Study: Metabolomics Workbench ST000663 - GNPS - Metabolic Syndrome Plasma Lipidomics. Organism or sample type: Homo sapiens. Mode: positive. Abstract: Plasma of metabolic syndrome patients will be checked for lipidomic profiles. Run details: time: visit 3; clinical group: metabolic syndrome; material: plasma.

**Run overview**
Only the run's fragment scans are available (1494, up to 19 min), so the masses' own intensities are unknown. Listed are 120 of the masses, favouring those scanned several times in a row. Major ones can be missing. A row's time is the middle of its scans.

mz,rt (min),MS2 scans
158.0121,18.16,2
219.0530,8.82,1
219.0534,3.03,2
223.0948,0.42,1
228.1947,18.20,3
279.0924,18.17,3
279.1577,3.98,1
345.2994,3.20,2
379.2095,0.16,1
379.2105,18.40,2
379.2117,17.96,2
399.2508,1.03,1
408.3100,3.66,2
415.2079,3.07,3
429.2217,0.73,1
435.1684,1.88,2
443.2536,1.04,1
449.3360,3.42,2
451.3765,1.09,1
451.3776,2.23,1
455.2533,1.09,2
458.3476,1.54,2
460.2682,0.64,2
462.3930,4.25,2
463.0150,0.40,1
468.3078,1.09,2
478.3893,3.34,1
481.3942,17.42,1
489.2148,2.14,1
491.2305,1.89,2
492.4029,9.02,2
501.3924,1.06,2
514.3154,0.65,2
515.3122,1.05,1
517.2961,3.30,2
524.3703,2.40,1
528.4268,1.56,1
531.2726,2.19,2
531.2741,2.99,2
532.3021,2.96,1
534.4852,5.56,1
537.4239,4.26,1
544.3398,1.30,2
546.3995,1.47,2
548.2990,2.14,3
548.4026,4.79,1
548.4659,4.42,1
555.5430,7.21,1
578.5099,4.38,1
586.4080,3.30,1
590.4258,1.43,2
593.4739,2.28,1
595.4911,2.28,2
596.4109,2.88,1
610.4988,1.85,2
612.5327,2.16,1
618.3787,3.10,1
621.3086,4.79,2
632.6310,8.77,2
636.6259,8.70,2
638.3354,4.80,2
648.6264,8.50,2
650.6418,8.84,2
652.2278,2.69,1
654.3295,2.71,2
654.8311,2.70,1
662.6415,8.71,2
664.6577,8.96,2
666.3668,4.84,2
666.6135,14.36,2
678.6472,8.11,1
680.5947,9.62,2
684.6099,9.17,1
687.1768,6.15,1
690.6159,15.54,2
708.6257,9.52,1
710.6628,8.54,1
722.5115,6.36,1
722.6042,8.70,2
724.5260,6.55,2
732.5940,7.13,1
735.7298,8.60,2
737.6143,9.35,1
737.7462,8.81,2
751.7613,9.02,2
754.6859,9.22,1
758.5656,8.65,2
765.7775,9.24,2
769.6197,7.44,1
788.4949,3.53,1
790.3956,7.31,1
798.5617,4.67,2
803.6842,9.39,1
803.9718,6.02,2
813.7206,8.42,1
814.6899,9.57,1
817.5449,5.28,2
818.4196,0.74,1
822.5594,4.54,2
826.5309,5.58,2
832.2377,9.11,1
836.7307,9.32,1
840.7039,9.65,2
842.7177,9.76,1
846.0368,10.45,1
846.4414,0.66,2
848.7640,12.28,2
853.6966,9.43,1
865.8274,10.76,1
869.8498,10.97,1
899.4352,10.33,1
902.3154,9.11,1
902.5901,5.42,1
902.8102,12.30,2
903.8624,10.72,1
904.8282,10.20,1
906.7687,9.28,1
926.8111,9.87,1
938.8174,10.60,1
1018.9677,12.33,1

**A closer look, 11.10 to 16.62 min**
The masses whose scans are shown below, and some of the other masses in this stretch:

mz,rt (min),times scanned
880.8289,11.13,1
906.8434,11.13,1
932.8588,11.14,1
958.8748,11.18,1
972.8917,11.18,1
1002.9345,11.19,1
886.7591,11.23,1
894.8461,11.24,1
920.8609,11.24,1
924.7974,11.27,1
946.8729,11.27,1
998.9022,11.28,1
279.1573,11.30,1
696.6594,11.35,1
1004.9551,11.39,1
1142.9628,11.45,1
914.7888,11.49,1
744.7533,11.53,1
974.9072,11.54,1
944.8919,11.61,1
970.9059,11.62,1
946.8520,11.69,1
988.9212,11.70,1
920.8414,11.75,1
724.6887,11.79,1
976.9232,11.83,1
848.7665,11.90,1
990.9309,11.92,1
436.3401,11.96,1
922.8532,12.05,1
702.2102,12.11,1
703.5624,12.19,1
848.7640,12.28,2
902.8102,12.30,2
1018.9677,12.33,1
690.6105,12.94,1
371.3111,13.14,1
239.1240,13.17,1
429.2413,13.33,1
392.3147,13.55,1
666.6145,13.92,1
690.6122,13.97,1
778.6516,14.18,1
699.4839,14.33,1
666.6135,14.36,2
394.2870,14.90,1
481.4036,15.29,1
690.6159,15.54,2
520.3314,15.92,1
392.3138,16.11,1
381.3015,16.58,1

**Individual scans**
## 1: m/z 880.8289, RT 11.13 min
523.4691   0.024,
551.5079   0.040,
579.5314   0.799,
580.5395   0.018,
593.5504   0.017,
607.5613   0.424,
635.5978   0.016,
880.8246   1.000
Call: Lipid: TG 52:0 (C55H106O6, [M+NH4]+). Only the total of carbons and double bonds is known.
Peak assignments:
  m/z 880.8246 C55H110NO6+ (precursor)
  m/z 579.5314 C37H71O4+
  m/z 551.5079 C35H67O4+

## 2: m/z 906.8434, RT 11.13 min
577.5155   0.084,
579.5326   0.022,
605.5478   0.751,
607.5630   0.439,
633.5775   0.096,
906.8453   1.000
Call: Lipid: TG 54:1 (C57H108O6, [M+NH4]+).
Peak assignments:
  m/z 906.8453 C57H112NO6+ (precursor)
  m/z 607.5630 C39H75O4+
  m/z 605.5478 C39H73O4+

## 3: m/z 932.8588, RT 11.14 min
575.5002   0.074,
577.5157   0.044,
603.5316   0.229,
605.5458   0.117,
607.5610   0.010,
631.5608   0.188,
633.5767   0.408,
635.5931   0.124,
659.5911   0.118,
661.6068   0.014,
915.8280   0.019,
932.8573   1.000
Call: Level 3: TG 56:2 | C59H110O6 | [M+NH4]+.
Peak assignments:
  m/z 932.8573 C59H114NO6+ (precursor)
  m/z 603.5316 C39H71O4+
  m/z 577.5157 C37H69O4+
  m/z 575.5002 C37H67O4+

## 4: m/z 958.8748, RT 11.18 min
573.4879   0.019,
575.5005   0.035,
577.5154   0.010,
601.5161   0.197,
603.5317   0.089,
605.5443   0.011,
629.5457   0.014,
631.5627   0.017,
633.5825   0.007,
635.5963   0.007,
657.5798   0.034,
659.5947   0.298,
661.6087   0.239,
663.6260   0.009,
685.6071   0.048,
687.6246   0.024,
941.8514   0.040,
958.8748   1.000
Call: triacylglycerol; TG 58:3; C61H112O6; [M+NH4]+.
Peak assignments:
  m/z 958.8748 C61H116NO6+ (precursor)
  m/z 941.8514 C61H113O6+ (loss of NH3)
  m/z 687.6246 C45H83O4+
  m/z 659.5947 C43H79O4+
  m/z 657.5798 C43H77O4+
  m/z 631.5627 C41H75O4+
  m/z 603.5317 C39H71O4+
  m/z 601.5161 C39H69O4+
  m/z 575.5005 C37H67O4+
  m/z 573.4879 C37H65O4+

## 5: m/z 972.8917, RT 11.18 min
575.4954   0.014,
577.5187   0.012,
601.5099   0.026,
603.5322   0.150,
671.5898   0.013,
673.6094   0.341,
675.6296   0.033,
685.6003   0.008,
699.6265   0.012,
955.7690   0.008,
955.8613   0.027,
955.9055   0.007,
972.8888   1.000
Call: triacylglycerol; TG 59:3; C62H114O6; [M+NH4]+.
Peak assignments:
  m/z 972.8888 C62H118NO6+ (precursor)
  m/z 675.6296 C44H83O4+
  m/z 673.6094 C44H81O4+
  m/z 603.5322 C39H71O4+

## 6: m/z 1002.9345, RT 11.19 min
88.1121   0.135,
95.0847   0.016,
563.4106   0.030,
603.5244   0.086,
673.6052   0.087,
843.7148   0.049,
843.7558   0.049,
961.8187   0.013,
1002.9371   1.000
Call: Tentative composition C64H124NO6+. (p = 0.57).
Peak assignments:
  m/z 1002.9371 C64H124NO6+ (precursor)
  m/z 673.6052 C43H79NO4+•
  m/z 603.5244 C38H69NO4+•
  m/z 95.0847 C7H11+

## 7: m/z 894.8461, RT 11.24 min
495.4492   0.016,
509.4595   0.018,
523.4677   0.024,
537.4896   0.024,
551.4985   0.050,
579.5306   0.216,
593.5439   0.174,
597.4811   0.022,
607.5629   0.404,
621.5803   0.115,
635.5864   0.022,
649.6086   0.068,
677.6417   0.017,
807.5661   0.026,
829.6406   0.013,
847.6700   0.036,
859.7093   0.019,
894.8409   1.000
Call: triacylglycerol; TG 53:0; C56H108O6; [M+NH4]+.
Peak assignments:
  m/z 894.8409 C56H112NO6+ (precursor)
  m/z 677.6417 C44H85O4+
  m/z 621.5803 C40H77O4+
  m/z 607.5629 C39H75O4+
  m/z 537.4896 C34H65O4+
  m/z 509.4595 C32H61O4+

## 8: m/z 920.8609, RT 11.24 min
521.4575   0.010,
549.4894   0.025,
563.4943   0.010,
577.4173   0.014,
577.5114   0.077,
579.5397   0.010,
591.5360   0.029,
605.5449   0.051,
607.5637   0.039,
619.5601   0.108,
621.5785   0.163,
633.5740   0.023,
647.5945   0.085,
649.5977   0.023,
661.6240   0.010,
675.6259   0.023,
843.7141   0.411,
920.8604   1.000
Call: triacylglycerol; TG 55:1; C58H110O6; [M+NH4]+.
Peak assignments:
  m/z 920.8604 C58H114NO6+ (precursor)
  m/z 675.6259 C44H83O4+
  m/z 647.5945 C42H79O4+
  m/z 621.5785 C40H77O4+
  m/z 607.5637 C39H75O4+
  m/z 591.5360 C38H71O4+
  m/z 577.5114 C36H67NO4+•
  m/z 549.4894 C35H65O4+

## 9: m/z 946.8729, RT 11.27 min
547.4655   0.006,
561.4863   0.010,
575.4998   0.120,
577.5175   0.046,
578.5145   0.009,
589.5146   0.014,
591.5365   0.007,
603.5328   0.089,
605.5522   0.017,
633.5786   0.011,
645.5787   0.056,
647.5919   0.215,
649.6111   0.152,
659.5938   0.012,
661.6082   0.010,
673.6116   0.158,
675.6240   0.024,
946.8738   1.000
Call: Level 3: TG 57:2 | C60H112O6 | [M+NH4]+. Sum composition; the individual chains are not resolved.
Peak assignments:
  m/z 946.8738 C60H116NO6+ (precursor)
  m/z 673.6116 C44H81O4+
  m/z 659.5938 C43H79O4+
  m/z 649.6111 C42H81O4+
  m/z 645.5787 C42H77O4+
  m/z 633.5786 C41H77O4+
  m/z 605.5522 C39H73O4+
  m/z 603.5328 C39H71O4+
  m/z 578.5145 C36H68NO4+
  m/z 577.5175 C37H69O4+
  m/z 561.4863 C36H65O4+

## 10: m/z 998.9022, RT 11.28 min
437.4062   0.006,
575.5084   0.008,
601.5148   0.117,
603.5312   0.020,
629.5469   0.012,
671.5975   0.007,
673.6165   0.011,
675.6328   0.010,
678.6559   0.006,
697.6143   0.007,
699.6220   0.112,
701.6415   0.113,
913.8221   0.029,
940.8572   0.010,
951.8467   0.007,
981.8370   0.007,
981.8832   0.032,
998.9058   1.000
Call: Tentative composition C64H120NO6+. This scan alone may not settle the call. (p = 0.71).
Peak assignments:
  m/z 998.9058 C64H120NO6+ (precursor)
  m/z 981.8832 C64H117O6+ (loss of NH3)
  m/z 913.8221 C59H109O6+ (loss of C5H11N)
  m/z 701.6415 C46H85O4+
  m/z 699.6220 C45H81NO4+•
  m/z 697.6143 C46H81O4+
  m/z 678.6559 C47H84NO+
  m/z 675.6328 C44H83O4+
  m/z 673.6165 C44H81O4+
  m/z 671.5975 C44H79O4+
  m/z 629.5469 C41H73O4+
  m/z 603.5312 C39H71O4+
  m/z 575.5084 C37H67O4+

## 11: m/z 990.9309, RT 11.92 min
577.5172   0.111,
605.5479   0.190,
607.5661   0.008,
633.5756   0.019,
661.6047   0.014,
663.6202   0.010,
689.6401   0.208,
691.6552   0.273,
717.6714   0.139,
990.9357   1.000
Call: Ion formula C63H124NO6+; adduct and structure open. (p = 1.00).
Peak assignments:
  m/z 990.9357 C63H124NO6+ (precursor)
  m/z 717.6714 C47H89O4+
  m/z 689.6401 C45H85O4+
  m/z 605.5479 C39H73O4+
  m/z 577.5172 C37H69O4+

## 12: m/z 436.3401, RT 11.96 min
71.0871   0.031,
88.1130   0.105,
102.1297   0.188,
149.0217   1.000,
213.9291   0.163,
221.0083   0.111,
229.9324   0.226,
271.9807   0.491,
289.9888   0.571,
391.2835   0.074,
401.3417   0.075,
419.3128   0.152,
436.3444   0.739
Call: Tentative composition C26H46NO4+. This ion alone may not settle the call. Much of the strong signal is not assigned to this ion.

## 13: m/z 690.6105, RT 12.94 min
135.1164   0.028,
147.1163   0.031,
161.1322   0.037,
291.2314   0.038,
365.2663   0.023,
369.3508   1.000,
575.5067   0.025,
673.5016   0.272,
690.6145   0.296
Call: Tentatively the lipid CE 20:4 (C47H76O2, [M+NH4]+). (p = 0.67).
Peak assignments:
  m/z 690.6145 C47H80NO2+ (precursor)
  m/z 369.3508 C27H45+

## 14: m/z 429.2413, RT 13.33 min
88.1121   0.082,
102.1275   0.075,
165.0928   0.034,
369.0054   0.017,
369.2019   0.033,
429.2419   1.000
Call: By mass alone: 102.1275 C6H16N+, 88.1121 C5H14N+. No confident formula. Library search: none.

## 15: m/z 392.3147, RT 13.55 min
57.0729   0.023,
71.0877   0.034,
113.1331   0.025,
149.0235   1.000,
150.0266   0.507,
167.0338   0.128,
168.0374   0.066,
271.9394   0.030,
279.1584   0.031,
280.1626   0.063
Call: Tentative composition C24H42NO3+. This spectrum alone may not be enough to confirm it. (p = 0.76).
Peak assignments:
  m/z 149.0235 C8H5O3+

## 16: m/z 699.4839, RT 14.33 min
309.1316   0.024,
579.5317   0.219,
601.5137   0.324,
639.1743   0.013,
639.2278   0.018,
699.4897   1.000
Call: Neutral losses: H3PO4 to 601.5137. Candidate ion formulas, none certain: C39H73O6P2+ 0.15. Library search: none.

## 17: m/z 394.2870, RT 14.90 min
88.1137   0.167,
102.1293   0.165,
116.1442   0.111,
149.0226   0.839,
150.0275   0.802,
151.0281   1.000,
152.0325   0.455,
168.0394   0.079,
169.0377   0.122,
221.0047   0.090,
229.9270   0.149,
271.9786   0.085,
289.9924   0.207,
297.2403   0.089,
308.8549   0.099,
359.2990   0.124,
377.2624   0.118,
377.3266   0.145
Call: Neutral losses: NH3 to 377.2624. By mass alone: 168.0394 C6H6N3O3+, 116.1442 C7H18N+. No confident formula. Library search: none.

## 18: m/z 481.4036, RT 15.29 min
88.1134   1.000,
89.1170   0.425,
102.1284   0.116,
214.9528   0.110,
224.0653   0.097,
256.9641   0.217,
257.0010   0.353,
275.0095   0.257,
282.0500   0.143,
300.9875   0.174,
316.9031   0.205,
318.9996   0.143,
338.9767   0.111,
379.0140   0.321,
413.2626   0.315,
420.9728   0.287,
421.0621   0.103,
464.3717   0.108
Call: By mass alone: 102.1284 C6H16N+, 88.1134 C5H14N+. No confident formula. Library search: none.

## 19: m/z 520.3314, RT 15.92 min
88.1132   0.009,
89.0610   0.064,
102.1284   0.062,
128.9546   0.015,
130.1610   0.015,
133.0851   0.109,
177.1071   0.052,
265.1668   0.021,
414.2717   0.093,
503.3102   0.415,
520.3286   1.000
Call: Neutral losses: NH3 to 503.3102. By mass alone: 102.1284 C6H16N+, 89.0610 C4H9O2+. No confident formula. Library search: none.

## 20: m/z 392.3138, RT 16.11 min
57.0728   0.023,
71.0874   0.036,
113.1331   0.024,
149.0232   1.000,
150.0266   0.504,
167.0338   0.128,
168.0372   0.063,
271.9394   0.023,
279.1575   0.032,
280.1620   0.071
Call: Tentative composition C24H42NO3+. This spectrum alone may not be enough to confirm it. (p = 0.67).
Peak assignments:
  m/z 149.0232 C8H5O3+

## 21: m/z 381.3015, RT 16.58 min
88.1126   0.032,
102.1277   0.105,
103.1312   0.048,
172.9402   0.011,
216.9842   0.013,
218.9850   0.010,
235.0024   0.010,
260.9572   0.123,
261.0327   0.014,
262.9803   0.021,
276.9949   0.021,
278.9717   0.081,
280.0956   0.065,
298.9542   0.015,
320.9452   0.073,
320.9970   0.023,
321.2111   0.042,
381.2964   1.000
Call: By mass alone: 102.1277 C6H16N+, 88.1126 C5H14N+. No confident formula. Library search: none.

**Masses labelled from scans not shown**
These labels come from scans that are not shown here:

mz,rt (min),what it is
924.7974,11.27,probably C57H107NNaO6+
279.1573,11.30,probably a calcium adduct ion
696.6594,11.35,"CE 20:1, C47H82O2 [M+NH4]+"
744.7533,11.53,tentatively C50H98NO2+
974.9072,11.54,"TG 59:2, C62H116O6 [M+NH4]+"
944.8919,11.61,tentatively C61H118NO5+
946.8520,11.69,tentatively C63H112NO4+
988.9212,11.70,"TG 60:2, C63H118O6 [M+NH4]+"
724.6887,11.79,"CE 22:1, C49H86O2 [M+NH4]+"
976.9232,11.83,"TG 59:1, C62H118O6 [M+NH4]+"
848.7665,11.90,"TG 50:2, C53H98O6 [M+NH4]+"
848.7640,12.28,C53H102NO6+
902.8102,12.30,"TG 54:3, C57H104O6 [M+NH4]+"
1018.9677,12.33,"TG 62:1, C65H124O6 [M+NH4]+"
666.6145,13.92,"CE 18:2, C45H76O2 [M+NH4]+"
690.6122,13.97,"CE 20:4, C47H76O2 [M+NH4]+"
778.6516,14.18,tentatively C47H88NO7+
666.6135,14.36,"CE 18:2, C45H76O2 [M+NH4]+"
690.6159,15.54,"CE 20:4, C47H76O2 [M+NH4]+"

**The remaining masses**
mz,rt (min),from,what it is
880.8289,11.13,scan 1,"TG 52:0, C55H106O6 [M+NH4]+"
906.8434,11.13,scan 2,"TG 54:1, C57H108O6 [M+NH4]+"
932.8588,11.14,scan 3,"TG 56:2, C59H110O6 [M+NH4]+"
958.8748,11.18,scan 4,"TG 58:3, C61H112O6 [M+NH4]+"
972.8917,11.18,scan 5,"TG 59:3, C62H114O6 [M+NH4]+"
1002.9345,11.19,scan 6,tentatively C64H124NO6+
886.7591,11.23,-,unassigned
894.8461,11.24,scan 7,"TG 53:0, C56H108O6 [M+NH4]+"
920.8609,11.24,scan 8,"TG 55:1, C58H110O6 [M+NH4]+"
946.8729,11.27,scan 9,"TG 57:2, C60H112O6 [M+NH4]+"
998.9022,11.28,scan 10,tentatively C64H120NO6+
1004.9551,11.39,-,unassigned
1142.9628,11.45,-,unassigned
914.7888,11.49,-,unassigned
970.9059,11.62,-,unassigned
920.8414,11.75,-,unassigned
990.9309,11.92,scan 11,C63H124NO6+
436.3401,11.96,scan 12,tentatively C26H46NO4+ (the spectrum may be mixed)
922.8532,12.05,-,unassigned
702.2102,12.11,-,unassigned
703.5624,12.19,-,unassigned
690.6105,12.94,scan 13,"tentatively CE 20:4, C47H76O2 [M+NH4]+"
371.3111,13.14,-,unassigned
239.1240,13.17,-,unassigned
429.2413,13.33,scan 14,unassigned
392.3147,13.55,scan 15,tentatively C24H42NO3+
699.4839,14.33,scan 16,unassigned
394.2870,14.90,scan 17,unassigned
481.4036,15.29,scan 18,unassigned
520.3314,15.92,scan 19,unassigned
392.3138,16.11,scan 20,tentatively C24H42NO3+
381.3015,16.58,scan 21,unassigned